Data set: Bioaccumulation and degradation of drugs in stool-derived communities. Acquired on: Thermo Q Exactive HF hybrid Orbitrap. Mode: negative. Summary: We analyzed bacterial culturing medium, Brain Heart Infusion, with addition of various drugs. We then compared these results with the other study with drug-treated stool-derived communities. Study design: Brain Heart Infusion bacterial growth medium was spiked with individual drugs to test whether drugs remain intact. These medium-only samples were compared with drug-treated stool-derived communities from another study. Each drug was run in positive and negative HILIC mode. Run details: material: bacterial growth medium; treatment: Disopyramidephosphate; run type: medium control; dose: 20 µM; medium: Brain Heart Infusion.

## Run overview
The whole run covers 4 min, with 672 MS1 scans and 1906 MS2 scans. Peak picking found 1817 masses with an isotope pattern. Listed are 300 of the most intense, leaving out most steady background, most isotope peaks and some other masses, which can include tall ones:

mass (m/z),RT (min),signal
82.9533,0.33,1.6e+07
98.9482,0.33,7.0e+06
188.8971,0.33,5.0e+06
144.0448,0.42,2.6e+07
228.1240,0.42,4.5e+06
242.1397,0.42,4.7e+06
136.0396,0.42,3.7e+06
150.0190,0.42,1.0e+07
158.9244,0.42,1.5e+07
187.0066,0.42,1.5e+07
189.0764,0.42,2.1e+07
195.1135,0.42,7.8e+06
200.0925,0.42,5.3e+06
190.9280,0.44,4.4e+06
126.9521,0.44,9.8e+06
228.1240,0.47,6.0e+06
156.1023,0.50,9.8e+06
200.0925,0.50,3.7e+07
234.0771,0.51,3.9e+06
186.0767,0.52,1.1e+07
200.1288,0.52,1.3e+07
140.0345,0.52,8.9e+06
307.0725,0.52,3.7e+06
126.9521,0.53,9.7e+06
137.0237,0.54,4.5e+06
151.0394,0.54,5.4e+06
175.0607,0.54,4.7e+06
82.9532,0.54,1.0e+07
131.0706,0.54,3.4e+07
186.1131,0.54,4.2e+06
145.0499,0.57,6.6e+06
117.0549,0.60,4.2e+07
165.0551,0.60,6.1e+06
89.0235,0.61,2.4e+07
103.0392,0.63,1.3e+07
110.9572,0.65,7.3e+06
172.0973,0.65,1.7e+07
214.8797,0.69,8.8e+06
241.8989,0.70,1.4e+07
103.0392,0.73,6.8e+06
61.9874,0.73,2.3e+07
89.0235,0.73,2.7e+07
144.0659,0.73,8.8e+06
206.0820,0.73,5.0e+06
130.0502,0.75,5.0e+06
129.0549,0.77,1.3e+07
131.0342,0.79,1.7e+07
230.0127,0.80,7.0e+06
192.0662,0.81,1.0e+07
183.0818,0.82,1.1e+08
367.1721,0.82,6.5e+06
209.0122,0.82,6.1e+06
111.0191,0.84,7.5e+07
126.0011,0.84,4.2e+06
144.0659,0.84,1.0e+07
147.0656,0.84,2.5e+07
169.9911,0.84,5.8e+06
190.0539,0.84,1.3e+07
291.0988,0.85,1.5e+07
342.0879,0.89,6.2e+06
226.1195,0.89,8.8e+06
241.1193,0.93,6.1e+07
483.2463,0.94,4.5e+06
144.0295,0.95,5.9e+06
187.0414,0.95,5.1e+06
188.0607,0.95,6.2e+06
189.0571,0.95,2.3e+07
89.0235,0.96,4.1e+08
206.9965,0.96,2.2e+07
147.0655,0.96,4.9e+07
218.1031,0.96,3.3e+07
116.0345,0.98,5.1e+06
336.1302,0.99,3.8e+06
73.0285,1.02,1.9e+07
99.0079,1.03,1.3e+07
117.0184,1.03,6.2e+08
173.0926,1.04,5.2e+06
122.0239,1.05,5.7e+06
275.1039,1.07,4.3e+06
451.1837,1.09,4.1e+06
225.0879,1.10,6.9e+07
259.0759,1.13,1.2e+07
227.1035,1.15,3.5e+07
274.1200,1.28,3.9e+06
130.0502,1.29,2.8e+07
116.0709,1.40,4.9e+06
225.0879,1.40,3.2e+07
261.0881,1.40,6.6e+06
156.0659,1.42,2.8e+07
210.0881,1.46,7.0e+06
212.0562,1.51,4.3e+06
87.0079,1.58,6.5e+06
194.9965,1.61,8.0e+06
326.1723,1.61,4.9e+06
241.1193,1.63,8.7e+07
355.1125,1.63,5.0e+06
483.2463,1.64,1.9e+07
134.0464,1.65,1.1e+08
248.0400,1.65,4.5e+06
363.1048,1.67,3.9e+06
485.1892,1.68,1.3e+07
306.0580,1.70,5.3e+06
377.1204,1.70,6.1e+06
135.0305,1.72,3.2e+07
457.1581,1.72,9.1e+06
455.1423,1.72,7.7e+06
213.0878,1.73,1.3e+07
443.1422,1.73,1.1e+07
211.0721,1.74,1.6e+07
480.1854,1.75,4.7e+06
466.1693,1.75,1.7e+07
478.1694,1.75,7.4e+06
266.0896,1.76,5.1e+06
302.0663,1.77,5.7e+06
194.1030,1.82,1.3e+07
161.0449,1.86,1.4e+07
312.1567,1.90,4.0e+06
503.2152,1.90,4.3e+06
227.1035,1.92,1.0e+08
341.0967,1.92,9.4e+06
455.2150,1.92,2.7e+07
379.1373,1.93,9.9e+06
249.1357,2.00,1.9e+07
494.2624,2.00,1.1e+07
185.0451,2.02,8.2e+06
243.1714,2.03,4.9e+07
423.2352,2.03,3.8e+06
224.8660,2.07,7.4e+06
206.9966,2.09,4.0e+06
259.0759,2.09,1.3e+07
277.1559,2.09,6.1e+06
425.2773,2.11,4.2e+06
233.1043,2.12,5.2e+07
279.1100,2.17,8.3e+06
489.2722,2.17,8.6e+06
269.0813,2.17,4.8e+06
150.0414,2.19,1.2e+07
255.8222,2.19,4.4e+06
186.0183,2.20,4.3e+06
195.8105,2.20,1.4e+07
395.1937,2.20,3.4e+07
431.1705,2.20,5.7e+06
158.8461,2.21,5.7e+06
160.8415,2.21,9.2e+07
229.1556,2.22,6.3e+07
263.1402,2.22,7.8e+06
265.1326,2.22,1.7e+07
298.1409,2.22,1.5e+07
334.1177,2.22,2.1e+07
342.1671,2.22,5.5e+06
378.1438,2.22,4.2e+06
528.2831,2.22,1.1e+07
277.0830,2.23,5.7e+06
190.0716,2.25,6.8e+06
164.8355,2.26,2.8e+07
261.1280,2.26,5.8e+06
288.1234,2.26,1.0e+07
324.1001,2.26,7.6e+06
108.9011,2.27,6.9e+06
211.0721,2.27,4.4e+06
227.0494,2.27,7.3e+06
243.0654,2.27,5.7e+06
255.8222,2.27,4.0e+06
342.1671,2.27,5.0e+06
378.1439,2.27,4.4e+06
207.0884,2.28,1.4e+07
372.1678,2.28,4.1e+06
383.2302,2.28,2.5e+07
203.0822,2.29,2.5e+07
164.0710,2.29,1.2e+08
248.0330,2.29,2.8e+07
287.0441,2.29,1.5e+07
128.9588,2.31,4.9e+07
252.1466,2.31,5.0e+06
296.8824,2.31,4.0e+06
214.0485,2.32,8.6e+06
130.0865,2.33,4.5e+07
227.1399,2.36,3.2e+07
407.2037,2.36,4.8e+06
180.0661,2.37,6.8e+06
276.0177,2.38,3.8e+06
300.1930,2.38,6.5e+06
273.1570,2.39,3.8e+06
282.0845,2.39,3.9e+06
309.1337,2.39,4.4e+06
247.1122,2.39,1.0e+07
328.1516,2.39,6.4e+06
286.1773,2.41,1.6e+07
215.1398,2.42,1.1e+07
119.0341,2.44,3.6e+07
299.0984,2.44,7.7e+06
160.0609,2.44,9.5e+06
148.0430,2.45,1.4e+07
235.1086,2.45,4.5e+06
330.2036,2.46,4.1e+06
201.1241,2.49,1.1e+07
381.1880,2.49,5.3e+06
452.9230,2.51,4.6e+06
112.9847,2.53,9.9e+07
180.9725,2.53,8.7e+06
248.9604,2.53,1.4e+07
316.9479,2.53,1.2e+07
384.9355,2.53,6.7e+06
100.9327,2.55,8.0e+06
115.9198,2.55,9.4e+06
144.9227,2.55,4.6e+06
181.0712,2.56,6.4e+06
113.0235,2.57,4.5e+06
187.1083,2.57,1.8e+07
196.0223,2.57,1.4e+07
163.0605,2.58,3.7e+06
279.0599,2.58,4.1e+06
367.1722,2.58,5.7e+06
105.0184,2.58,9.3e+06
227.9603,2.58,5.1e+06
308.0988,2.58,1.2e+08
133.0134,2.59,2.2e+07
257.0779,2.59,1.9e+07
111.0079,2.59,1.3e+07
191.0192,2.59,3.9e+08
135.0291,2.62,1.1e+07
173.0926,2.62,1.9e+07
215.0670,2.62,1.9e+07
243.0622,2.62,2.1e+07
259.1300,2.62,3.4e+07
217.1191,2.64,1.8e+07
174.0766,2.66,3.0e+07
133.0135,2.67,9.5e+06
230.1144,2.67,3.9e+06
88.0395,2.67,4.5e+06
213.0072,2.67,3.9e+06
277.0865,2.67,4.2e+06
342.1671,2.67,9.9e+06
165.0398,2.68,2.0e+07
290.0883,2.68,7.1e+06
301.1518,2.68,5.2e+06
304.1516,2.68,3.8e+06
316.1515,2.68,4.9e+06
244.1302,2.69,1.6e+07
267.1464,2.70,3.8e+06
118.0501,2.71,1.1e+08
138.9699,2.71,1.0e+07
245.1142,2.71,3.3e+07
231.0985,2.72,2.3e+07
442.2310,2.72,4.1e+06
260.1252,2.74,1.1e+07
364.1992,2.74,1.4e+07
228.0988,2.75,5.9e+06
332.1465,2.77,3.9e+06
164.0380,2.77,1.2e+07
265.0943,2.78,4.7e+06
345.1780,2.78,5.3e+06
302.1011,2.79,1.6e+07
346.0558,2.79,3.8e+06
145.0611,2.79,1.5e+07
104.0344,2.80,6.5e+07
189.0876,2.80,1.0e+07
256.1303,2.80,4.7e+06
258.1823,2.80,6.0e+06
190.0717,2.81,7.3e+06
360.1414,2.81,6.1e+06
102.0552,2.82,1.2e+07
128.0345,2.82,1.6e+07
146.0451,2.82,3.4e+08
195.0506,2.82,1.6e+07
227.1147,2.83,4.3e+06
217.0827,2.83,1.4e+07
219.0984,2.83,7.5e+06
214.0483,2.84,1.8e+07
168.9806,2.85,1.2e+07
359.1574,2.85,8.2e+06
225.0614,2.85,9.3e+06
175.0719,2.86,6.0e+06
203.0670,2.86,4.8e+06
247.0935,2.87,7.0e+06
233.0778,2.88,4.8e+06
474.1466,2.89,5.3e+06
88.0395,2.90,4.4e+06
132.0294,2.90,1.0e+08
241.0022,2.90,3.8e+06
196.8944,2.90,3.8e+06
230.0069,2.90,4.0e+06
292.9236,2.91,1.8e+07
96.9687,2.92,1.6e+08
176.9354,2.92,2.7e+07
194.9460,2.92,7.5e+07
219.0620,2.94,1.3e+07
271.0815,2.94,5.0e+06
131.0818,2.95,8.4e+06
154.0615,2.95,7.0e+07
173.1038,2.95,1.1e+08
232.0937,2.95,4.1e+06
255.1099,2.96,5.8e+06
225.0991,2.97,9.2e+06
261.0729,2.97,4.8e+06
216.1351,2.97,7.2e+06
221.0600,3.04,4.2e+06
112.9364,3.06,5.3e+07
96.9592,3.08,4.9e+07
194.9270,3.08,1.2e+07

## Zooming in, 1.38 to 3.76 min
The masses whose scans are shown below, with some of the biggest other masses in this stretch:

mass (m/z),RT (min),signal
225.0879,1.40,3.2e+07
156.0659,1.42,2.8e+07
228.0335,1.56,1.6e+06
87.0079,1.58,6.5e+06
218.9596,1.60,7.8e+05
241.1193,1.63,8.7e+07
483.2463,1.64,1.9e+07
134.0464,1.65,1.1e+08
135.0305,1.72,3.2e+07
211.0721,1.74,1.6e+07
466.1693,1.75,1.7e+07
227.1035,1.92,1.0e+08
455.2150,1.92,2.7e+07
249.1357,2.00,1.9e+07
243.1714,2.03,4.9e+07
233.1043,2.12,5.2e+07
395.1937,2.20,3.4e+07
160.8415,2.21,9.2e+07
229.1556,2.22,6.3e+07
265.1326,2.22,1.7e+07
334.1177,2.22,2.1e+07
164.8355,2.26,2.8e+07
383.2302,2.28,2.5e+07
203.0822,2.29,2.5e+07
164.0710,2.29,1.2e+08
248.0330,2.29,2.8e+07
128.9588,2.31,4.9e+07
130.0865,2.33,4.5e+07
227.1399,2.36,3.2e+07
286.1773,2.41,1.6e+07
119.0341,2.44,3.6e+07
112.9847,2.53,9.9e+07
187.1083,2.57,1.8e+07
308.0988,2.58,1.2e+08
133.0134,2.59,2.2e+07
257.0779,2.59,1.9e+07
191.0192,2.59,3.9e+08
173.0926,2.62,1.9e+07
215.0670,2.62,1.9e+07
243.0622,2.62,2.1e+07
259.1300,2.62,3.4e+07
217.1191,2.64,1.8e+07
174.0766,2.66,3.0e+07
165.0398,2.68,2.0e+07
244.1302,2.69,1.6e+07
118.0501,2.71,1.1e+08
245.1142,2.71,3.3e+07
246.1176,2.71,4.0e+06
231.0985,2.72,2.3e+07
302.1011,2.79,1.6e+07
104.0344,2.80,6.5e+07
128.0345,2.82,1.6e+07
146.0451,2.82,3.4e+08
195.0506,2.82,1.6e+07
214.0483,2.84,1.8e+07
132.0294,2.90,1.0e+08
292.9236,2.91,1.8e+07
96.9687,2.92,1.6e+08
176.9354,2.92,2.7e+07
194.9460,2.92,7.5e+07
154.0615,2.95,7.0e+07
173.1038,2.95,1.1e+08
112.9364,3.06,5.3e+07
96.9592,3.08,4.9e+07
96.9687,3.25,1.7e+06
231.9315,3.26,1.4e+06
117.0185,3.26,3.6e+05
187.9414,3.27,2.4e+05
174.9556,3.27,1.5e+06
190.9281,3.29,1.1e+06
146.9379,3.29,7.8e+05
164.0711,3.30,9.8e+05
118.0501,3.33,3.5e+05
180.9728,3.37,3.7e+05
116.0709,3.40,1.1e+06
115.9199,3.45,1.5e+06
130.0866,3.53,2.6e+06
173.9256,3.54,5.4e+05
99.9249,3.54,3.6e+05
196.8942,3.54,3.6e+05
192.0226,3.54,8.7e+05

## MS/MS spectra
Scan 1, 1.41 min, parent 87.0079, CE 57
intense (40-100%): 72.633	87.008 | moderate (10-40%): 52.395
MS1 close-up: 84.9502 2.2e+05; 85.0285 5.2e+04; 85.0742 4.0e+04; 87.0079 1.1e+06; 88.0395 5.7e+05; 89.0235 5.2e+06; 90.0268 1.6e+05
The ion is C3H3O3-. Possibly formed in the source.

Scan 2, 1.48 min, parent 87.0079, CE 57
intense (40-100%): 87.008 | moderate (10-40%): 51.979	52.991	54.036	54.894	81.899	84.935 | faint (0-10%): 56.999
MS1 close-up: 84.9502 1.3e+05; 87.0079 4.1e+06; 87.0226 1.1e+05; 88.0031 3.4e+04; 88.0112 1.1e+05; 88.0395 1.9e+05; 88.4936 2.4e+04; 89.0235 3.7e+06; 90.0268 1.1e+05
The ion is C3H3O3-. Possibly formed in the source.

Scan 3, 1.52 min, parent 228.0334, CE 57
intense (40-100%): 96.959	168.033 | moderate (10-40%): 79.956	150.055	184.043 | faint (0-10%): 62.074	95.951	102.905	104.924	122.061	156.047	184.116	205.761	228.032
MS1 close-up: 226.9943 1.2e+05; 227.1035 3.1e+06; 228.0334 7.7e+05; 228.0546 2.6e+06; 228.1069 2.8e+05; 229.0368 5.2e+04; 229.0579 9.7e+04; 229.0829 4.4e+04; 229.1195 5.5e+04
Ion C9H10NO4S-, likely [M-H]- of C9H11NO4S; structure open. The spectrum may be mixed.

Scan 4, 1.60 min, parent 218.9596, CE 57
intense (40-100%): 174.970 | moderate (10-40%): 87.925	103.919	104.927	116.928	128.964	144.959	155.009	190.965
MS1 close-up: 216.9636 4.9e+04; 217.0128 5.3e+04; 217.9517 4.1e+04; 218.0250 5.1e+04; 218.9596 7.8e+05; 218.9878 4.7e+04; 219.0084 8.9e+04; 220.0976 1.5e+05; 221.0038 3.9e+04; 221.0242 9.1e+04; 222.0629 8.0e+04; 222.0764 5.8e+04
Reads as inorganic or metal-containing ion. Estimated probability 0.80.

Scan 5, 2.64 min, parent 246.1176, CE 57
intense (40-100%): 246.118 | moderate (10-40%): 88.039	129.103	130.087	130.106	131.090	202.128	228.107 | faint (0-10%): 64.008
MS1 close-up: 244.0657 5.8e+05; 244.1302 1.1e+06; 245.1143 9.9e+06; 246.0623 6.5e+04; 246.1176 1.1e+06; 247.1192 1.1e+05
The ion is C10H17N2O5-. What was isolated is the M+1 isotope of that ion.

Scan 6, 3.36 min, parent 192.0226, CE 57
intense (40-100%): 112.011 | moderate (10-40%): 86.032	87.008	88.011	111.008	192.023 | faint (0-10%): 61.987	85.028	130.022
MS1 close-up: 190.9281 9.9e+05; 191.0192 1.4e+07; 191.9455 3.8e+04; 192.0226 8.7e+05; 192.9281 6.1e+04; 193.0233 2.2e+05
The ion is C6H7O7-. What was isolated is the M+1 isotope of that ion.

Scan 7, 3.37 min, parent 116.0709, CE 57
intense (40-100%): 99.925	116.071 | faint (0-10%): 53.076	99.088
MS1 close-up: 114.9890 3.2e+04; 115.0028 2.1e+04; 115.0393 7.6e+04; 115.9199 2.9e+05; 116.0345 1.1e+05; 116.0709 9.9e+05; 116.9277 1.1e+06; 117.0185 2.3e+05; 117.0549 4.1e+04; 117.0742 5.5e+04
Ion formula probably C5H10NO2-.

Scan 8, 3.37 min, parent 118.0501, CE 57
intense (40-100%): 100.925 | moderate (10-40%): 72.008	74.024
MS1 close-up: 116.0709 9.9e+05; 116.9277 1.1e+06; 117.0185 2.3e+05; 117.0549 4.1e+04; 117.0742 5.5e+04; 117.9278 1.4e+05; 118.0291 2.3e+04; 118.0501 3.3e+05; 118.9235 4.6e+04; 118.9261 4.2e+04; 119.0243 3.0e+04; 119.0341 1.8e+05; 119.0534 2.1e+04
The ion is C4H8NO3-.

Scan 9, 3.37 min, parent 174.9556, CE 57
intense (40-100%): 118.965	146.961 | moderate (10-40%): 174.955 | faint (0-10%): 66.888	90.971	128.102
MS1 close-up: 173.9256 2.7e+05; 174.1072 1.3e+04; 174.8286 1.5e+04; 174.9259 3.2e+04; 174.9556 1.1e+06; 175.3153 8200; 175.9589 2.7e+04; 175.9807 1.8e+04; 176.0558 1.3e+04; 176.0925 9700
Probably not a sample metabolite as such: calcium adduct ion, CaC3H3O6-. Estimated probability 0.89.

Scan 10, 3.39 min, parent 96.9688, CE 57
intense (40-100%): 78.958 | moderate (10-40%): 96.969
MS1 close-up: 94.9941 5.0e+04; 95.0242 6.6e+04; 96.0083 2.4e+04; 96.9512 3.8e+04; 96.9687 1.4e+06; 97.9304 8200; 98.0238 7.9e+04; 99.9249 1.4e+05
Ion formula probably CH2ClO3-. A better scan would help confirm this. Estimated probability 0.79.
Fragment ions: 78.958 CClO2- loss of H2O; 96.969 CH2ClO3- precursor

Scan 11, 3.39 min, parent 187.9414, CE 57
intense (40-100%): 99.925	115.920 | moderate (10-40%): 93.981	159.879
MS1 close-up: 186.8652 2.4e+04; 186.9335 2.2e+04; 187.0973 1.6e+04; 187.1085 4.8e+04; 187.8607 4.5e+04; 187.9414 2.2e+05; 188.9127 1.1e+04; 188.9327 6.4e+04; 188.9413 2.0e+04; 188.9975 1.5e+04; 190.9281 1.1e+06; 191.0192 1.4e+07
Reads as inorganic or metal-containing ion. Estimated probability 0.65.

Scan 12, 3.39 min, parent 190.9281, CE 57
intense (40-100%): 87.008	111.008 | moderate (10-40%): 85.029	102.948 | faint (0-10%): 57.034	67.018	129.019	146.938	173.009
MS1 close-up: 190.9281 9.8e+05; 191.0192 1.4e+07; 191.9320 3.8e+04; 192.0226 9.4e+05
Reads as inorganic or metal-containing ion. A better scan would help confirm this. Estimated probability 0.78. The spectrum may be mixed.

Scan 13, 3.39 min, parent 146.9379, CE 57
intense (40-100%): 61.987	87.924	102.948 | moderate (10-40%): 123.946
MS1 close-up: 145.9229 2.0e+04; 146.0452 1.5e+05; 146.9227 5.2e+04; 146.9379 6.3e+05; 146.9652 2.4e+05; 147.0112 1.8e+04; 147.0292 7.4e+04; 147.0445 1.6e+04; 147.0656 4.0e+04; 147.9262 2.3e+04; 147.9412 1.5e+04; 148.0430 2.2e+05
Reads as inorganic or metal-containing ion. Estimated probability 0.80.

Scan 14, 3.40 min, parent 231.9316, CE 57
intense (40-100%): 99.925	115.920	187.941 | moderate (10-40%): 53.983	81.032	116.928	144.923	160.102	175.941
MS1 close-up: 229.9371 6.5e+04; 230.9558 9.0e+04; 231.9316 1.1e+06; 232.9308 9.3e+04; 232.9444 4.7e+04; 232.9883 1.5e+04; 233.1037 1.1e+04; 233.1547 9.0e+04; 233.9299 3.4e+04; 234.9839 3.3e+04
Reads as inorganic or metal-containing ion. Estimated probability 0.80.

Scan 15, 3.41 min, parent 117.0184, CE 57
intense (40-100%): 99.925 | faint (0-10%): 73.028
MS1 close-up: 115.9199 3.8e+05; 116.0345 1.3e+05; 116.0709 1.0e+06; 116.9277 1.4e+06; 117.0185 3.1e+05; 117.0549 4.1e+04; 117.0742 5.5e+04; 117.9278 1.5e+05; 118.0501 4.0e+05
The ion is C4H5O4-. The spectrum may be mixed.

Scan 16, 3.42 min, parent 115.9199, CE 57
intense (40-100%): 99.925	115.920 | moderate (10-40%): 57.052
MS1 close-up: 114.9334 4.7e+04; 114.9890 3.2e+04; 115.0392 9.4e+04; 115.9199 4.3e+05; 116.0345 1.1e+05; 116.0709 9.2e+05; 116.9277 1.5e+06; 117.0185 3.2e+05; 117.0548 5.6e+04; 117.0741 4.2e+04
Reads as inorganic or metal-containing ion. A better scan would help confirm this. Estimated probability 0.78. The spectrum may be mixed.

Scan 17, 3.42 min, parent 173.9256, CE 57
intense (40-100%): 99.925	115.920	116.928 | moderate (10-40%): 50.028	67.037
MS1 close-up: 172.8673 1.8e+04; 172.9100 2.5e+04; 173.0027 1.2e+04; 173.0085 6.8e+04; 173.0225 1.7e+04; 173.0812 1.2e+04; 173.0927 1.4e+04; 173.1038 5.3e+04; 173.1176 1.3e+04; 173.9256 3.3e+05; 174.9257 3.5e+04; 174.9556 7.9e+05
Reads as metal adduct ion. Estimated probability 0.86.

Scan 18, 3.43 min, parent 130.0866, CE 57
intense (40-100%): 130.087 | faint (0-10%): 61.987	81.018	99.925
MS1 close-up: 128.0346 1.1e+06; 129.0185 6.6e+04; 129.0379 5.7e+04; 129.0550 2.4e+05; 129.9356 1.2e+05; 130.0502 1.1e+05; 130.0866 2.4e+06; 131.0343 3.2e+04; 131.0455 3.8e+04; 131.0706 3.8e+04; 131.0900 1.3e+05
Ion formula probably C6H12NO2-.

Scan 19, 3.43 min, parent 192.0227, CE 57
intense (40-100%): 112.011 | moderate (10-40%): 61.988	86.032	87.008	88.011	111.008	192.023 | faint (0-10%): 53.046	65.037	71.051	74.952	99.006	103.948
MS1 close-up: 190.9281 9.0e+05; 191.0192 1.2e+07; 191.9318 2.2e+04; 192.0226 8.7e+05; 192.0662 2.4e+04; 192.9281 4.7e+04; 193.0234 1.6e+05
The ion is C6H7O7-. What was isolated is the M+1 isotope of that ion.

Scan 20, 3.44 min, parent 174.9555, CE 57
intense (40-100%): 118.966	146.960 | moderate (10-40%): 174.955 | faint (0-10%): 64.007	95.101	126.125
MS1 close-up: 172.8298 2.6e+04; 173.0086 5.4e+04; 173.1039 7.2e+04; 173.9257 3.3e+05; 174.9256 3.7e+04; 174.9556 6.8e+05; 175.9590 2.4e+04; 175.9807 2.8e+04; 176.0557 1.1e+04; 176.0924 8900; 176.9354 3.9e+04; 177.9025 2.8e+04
Probably not a sample metabolite as such: calcium adduct ion, CaC3H3O6-. A better scan would help confirm this. Estimated probability 0.87.

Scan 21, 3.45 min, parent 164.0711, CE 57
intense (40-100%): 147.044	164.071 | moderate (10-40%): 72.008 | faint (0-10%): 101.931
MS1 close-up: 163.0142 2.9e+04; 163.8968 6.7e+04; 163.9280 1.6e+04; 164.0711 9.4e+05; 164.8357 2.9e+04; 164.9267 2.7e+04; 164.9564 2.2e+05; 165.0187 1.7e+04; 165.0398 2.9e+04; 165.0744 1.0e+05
Ion C9H10NO2-, likely [M-H]- of C9H11NO2; structure open. Estimated probability 0.86.
Fragment ions: 72.008 C2H2NO2- loss of C7H8; 147.044 C9H7O2- loss of NH3; 164.071 C9H10NO2- precursor
Ranked candidates for C9H11NO2 [M-H]-: Phenylalanine, NC(Cc1ccccc1)C(=O)O 0.36; not listed 0.64

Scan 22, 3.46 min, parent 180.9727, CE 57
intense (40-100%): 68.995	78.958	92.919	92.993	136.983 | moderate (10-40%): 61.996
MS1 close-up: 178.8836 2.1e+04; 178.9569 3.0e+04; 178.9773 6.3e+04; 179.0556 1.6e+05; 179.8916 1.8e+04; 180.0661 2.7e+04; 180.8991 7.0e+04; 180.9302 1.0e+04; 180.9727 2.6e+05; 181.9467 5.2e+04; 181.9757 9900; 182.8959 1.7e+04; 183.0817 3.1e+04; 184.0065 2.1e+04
[M-H+HCOONa]- of C2HF3O2; best candidate, uncertain: Trifluoroacetic acid, O=C(O)C(F)(F)F. This ion alone may not settle the call. Estimated probability 0.52.
Fragment ions: 68.995 CF3-; 136.983 C2HF3NaO2- loss of CO2

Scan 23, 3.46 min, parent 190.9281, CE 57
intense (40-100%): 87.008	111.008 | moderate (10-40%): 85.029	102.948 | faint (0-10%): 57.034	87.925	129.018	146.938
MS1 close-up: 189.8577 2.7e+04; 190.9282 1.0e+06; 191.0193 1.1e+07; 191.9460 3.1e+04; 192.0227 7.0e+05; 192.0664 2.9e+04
Reads as inorganic or metal-containing ion. A better scan would help confirm this. Estimated probability 0.78. The spectrum may be mixed.

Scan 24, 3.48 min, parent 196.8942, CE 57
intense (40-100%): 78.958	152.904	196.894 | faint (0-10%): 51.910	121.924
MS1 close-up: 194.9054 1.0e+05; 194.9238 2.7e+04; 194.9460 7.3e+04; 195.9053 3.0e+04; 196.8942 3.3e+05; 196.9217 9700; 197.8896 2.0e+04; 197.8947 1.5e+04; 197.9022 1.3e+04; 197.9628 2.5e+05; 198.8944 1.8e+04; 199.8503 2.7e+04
Reads as inorganic or metal-containing ion. Estimated probability 0.65.

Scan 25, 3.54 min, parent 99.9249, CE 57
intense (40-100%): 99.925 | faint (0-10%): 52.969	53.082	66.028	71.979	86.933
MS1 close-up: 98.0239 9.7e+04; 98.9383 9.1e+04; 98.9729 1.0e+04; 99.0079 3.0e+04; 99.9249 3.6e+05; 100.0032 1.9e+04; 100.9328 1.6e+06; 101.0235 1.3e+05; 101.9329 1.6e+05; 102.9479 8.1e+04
Reads as inorganic or metal-containing ion. Estimated probability 0.65.

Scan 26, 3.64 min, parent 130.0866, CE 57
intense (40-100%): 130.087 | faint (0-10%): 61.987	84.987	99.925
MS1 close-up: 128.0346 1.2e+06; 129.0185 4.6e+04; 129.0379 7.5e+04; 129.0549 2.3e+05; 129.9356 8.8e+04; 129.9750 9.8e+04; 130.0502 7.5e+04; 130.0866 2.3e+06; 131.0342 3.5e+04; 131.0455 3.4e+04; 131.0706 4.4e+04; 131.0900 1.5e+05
Ion formula probably C6H12NO2-.

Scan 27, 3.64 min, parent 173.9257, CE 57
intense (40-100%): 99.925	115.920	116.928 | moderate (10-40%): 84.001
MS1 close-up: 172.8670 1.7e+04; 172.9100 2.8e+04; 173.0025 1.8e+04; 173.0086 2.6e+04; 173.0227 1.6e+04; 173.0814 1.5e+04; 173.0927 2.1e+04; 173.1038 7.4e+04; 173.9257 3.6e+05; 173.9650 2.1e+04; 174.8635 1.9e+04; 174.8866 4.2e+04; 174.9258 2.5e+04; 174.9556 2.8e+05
Reads as metal adduct ion. Estimated probability 0.86.

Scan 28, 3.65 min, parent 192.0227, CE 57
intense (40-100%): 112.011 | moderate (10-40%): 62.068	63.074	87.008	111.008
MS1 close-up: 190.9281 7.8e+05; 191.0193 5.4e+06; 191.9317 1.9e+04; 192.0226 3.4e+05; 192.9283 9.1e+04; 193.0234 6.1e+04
The ion is C6H7O7-. What was isolated is the M+1 isotope of that ion.

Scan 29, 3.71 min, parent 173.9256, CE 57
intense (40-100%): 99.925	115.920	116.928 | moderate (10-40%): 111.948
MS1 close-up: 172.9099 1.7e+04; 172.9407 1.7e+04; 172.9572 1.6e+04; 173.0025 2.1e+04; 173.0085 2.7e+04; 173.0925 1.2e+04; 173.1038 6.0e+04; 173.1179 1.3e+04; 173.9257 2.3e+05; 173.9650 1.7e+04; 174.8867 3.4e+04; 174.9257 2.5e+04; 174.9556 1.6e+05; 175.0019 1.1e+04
Reads as metal adduct ion. Estimated probability 0.86.

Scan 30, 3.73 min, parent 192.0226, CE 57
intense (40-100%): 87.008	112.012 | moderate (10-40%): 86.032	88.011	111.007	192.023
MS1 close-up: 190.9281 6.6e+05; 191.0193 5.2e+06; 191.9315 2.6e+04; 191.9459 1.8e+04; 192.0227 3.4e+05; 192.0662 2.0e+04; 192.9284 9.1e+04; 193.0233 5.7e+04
The ion is C6H7O7-. What was isolated is the M+1 isotope of that ion.

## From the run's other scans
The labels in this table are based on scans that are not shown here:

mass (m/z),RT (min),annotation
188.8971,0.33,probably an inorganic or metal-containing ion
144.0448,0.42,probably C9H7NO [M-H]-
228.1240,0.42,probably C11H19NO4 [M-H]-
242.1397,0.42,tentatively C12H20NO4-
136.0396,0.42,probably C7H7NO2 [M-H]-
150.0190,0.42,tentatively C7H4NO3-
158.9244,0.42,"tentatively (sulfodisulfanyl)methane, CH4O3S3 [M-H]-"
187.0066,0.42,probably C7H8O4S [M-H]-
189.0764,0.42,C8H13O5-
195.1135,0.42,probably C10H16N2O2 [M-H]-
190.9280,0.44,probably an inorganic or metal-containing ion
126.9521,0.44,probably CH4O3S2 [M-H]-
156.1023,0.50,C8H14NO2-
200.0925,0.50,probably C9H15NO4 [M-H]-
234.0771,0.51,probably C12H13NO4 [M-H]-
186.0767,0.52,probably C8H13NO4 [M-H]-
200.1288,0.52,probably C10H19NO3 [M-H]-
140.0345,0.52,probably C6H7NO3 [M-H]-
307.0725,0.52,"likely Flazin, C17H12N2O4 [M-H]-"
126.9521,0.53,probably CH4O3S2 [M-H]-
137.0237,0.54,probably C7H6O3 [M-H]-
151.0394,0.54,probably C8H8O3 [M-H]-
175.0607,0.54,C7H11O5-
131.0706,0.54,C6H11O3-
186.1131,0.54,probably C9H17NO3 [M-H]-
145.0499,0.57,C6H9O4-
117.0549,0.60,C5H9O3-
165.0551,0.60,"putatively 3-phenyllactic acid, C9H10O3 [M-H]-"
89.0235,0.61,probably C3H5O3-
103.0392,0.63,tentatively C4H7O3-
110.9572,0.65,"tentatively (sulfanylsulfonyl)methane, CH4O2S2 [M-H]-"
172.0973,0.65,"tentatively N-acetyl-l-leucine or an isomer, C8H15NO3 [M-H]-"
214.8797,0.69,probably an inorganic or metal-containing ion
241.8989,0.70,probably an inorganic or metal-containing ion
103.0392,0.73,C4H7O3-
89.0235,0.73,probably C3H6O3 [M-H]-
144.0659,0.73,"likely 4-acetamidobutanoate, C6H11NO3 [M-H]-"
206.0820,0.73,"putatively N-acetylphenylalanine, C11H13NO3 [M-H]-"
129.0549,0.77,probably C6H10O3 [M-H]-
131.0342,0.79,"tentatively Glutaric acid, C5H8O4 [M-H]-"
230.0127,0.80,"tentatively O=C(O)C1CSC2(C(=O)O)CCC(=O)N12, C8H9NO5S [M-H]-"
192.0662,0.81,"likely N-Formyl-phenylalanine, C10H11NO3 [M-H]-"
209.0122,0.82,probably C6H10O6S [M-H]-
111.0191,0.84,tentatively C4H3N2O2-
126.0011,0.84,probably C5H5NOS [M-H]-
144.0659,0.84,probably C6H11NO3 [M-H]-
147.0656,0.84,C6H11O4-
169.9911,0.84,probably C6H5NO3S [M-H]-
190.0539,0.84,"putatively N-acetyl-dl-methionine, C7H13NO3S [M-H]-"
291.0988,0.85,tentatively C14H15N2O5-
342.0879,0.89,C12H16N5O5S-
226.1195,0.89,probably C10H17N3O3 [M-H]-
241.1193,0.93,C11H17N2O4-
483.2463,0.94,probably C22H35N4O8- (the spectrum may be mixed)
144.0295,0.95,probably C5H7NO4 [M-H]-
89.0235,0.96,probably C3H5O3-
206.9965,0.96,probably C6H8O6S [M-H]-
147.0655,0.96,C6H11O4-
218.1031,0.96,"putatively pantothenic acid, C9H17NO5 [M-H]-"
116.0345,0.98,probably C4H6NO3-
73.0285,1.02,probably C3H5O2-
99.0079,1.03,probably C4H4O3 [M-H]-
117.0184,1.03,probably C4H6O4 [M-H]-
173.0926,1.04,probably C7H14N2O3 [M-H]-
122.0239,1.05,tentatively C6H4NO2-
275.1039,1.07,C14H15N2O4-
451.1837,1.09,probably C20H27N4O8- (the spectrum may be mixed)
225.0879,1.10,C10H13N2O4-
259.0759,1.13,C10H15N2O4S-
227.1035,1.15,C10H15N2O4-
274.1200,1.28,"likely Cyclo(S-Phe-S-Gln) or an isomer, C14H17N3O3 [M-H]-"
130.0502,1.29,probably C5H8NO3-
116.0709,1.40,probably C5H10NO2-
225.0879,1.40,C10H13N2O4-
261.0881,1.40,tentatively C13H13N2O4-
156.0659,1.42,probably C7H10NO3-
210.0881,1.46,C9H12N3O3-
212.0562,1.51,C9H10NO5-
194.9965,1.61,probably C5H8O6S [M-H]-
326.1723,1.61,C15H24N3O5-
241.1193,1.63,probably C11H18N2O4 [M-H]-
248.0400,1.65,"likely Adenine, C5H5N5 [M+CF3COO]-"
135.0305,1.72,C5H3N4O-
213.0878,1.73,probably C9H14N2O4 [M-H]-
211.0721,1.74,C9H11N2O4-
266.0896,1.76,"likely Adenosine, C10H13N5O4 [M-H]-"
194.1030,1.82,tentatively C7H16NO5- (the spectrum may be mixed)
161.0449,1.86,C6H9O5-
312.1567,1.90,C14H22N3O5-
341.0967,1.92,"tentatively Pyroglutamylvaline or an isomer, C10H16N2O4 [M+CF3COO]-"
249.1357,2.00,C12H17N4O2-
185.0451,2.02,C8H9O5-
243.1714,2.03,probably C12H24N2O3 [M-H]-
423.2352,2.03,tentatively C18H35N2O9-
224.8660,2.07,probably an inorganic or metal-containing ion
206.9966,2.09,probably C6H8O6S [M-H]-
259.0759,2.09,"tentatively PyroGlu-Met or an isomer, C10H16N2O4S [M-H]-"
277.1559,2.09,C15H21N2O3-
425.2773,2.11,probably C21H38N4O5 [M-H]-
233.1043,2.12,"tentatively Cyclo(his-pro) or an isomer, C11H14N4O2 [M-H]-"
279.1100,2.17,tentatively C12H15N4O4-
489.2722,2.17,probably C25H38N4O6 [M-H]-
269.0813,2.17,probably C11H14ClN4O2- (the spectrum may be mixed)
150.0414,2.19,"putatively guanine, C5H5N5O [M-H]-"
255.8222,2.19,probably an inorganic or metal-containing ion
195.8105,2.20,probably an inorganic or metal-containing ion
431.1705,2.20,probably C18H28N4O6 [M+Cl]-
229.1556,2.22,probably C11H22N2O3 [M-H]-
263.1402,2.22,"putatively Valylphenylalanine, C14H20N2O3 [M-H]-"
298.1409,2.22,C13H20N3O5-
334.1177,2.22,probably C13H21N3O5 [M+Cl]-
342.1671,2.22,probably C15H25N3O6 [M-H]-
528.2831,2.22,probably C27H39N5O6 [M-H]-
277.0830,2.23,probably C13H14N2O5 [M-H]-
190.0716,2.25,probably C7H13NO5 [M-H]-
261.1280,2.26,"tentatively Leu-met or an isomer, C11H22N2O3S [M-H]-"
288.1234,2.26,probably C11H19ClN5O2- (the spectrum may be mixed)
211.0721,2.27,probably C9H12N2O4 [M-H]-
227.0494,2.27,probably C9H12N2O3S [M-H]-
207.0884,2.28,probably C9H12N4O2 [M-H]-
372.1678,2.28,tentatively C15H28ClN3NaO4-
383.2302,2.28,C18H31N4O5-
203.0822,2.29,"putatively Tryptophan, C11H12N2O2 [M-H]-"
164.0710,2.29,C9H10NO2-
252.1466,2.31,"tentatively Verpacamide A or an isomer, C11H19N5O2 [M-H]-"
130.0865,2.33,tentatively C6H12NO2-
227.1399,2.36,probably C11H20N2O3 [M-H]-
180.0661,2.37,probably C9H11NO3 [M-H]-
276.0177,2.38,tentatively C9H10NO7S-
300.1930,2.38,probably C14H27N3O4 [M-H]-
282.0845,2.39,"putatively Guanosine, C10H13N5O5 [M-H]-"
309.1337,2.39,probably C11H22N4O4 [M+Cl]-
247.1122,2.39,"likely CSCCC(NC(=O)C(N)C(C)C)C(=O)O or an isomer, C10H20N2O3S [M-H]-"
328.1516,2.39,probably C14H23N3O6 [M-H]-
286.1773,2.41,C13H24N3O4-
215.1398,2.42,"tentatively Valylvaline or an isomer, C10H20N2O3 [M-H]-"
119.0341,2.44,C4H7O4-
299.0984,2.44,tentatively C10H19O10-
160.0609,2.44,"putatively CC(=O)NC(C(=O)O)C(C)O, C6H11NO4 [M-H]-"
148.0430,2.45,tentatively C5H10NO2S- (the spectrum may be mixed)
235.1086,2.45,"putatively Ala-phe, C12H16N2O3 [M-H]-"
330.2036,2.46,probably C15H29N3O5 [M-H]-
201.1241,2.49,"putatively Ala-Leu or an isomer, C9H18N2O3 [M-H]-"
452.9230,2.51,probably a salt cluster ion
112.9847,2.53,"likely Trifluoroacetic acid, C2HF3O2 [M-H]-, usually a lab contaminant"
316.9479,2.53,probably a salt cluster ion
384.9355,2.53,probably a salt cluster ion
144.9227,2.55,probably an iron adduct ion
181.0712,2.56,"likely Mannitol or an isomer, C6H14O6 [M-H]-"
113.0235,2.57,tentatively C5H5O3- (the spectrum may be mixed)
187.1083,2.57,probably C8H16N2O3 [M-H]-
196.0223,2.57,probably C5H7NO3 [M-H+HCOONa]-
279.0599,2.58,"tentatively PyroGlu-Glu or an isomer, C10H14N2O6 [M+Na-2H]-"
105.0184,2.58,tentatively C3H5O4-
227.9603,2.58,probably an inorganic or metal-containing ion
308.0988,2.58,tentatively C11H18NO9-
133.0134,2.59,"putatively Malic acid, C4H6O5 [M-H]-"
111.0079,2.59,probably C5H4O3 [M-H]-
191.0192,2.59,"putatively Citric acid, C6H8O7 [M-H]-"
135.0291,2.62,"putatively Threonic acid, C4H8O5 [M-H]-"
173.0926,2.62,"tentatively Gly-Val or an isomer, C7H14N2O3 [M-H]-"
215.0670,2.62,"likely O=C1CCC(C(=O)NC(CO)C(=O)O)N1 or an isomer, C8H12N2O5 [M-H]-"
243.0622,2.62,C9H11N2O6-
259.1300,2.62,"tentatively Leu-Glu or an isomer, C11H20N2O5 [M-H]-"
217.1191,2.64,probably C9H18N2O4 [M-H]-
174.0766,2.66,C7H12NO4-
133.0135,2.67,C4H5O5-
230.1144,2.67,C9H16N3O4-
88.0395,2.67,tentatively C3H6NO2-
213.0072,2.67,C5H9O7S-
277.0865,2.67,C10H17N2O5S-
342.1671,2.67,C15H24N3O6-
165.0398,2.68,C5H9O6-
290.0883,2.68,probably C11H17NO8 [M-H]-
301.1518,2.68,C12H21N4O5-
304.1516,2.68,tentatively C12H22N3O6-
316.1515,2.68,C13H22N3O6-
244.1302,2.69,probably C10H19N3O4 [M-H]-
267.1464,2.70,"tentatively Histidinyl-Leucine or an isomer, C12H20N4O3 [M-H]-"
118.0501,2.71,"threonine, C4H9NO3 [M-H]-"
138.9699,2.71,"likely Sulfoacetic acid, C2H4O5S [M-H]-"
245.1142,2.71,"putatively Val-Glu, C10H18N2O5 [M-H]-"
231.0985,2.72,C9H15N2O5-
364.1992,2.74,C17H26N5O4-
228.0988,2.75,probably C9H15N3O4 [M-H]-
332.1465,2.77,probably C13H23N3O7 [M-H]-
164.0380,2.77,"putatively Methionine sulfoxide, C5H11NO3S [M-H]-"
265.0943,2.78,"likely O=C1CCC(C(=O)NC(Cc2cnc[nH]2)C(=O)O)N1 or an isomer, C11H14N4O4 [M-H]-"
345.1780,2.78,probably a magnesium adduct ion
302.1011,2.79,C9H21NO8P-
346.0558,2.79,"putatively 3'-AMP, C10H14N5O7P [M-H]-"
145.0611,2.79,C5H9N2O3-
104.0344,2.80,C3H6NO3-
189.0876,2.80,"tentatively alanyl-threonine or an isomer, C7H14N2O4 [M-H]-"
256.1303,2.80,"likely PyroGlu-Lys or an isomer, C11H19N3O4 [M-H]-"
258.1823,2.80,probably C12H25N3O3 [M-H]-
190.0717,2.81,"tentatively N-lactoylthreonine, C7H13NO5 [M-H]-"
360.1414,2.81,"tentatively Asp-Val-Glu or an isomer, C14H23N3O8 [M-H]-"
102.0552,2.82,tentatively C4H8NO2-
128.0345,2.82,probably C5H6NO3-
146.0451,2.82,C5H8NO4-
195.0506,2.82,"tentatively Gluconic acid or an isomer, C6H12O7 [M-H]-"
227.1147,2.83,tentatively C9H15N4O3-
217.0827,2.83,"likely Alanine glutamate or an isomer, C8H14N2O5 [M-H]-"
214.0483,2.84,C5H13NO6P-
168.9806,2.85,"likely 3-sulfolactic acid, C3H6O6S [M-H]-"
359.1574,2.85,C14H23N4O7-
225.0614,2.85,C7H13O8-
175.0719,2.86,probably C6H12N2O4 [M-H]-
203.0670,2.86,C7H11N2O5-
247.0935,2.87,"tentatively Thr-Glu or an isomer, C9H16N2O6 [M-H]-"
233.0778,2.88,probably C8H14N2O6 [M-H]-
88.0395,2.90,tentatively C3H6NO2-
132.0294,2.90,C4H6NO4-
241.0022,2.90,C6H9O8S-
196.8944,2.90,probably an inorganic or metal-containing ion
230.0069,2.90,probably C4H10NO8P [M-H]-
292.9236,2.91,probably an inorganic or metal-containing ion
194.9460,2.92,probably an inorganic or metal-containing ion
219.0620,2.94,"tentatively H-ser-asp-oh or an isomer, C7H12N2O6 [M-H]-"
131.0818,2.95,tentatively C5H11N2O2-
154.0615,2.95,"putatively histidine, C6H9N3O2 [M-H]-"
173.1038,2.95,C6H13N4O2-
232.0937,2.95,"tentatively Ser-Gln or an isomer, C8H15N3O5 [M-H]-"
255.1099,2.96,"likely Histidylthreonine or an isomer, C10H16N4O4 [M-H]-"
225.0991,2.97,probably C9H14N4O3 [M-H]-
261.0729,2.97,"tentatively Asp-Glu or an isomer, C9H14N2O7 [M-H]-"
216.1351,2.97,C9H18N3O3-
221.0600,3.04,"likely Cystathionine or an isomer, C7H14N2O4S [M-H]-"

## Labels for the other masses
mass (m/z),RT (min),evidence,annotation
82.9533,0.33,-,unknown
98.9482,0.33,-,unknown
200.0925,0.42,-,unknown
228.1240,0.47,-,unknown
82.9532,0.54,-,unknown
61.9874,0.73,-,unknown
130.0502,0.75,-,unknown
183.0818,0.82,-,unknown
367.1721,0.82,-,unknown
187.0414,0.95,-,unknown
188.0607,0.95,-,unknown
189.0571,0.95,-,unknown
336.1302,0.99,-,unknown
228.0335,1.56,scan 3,probably C9H11NO4S [M-H]- (the spectrum may be mixed)
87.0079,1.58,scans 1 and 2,probably C3H3O3-
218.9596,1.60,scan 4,probably an inorganic or metal-containing ion
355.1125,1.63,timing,probably [M+CF3COO]- of the molecule that gives 241.1193 (C11H18N2O4)
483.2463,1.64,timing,probably [2M-H]- of the molecule that gives 241.1193 (C11H18N2O4)
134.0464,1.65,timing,probably [M-H]- of the molecule that gives 248.0400 (likely Adenine)
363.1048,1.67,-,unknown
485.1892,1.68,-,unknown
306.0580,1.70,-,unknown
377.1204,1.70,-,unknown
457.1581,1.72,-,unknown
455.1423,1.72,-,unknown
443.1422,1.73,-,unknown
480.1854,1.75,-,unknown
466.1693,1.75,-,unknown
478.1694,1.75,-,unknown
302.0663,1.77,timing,probably [M+Cl]- of the molecule that gives 266.0896 (likely Adenosine)
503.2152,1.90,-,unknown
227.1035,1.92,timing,probably [M-H]- of the molecule that gives 341.0967 (tentatively Pyroglutamylvaline or an isomer)
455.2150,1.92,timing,probably [2M-H]- of the molecule that gives 341.0967 (tentatively Pyroglutamylvaline or an isomer)
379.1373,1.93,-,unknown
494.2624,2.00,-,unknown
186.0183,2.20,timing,probably [M+Cl]- of the molecule that gives 150.0414 (putatively guanine)
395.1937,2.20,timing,probably [M-H]- of the molecule that gives 431.1705 (C18H28N4O6)
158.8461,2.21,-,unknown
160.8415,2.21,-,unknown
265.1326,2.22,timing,probably [M+Cl]- of the molecule that gives 229.1556 (C11H22N2O3)
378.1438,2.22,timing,probably [M+Cl]- of the molecule that gives 342.1671 (C15H25N3O6)
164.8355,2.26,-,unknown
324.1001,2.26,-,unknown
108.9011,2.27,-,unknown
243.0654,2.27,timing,probably [M+Cl]- of the molecule that gives 207.0884 (C9H12N4O2)
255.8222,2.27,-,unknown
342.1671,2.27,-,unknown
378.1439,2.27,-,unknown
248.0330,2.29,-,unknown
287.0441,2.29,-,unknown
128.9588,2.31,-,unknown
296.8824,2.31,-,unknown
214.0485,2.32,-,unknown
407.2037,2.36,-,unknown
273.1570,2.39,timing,probably [M-H]- of the molecule that gives 309.1337 (C11H22N4O4)
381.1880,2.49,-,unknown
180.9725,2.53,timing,"probably [M-H+HCOONa]- of the molecule that gives 112.9847 (likely Trifluoroacetic acid), usually a lab contaminant"
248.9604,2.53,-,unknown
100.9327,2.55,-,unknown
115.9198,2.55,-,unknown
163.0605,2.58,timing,probably [M-H-H2O]- of the molecule that gives 181.0712 (likely Mannitol or an isomer)
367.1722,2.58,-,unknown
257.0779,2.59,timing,probably [M-H]- of the molecule that gives 279.0599 (tentatively PyroGlu-Glu or an isomer)
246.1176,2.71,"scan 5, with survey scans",probably an isotope peak of 245.1142
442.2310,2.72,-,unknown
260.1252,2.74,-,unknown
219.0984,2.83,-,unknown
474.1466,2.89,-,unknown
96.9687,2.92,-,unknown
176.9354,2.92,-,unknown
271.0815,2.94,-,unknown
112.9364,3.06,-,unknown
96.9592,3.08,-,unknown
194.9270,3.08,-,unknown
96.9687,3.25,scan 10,tentatively CH2ClO3-
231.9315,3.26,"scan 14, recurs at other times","probably an inorganic or metal-containing ion (perhaps background, or a peak's tail)"
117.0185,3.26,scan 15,probably C4H5O4- (the spectrum may be mixed)
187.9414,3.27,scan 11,probably an inorganic or metal-containing ion
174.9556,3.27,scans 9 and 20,probably a calcium adduct ion
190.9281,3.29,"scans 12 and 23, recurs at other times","probably an inorganic or metal-containing ion (perhaps background, or a peak's tail)"
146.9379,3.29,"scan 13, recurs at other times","probably an inorganic or metal-containing ion (perhaps background, or a peak's tail)"
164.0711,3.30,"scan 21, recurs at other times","probably C9H11NO2 [M-H]- (perhaps background, or a peak's tail)"
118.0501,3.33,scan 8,probably C4H8NO3-
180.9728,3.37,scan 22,"tentatively Trifluoroacetic acid, C2HF3O2 [M-H+HCOONa]-, usually a lab contaminant"
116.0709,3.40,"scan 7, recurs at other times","tentatively C5H10NO2- (perhaps background, or a peak's tail)"
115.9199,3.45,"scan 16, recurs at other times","probably an inorganic or metal-containing ion (perhaps background, or a peak's tail)"
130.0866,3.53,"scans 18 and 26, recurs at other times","tentatively C6H12NO2- (perhaps background, or a peak's tail)"
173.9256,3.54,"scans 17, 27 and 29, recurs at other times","probably a metal adduct ion (perhaps background, or a peak's tail)"
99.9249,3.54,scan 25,probably an inorganic or metal-containing ion
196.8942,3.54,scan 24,probably an inorganic or metal-containing ion
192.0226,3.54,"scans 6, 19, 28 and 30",perhaps an isotope peak of C6H7O7-

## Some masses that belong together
- At 1.63 min, 3 masses probably come from one molecule, C11H18N2O4: 241.1193 [M-H]-, 355.1125 [M+CF3COO]- and 483.2463 [2M-H]-.
- At 1.65 min, 2 masses probably come from one molecule, likely Adenine (C5H5N5): 248.0400 [M+CF3COO]- and 134.0464 [M-H]-.
- At 1.76 min, 2 masses probably come from one molecule, likely Adenosine (C10H13N5O4): 266.0896 [M-H]- and 302.0663 [M+Cl]-.
- At 1.92 min, 3 masses probably come from one molecule, tentatively Pyroglutamylvaline or an isomer (C10H16N2O4): 341.0967 [M+CF3COO]-, 227.1035 [M-H]- and 455.2150 [2M-H]-.
- At 2.19 min, 2 masses probably come from one molecule, putatively guanine (C5H5N5O): 150.0414 [M-H]- and 186.0183 [M+Cl]-.
- At 2.20 min, 2 masses probably come from one molecule, C18H28N4O6: 431.1705 [M+Cl]- and 395.1937 [M-H]-.
- At 2.22 min, 2 masses probably come from one molecule, C11H22N2O3: 229.1556 [M-H]- and 265.1326 [M+Cl]-.
- At 2.22 min, 2 masses probably come from one molecule, C15H25N3O6: 342.1671 [M-H]- and 378.1438 [M+Cl]-.
- At 2.28 min, 2 masses probably come from one molecule, C9H12N4O2: 207.0884 [M-H]- and 243.0654 [M+Cl]-.
- At 2.39 min, 2 masses probably come from one molecule, C11H22N4O4: 309.1337 [M+Cl]- and 273.1570 [M-H]-.
- At 2.53 min, 2 masses probably come from one molecule, likely Trifluoroacetic acid (C2HF3O2), usually a lab contaminant: 112.9847 [M-H]- and 180.9725 [M-H+HCOONa]-.
- At 2.56 min, 2 masses probably come from one molecule, likely Mannitol or an isomer (C6H14O6): 181.0712 [M-H]- and 163.0605 [M-H-H2O]-.
- At 2.58 min, 2 masses probably come from one molecule, tentatively PyroGlu-Glu or an isomer (C10H14N2O6): 279.0599 [M+Na-2H]- and 257.0779 [M-H]-.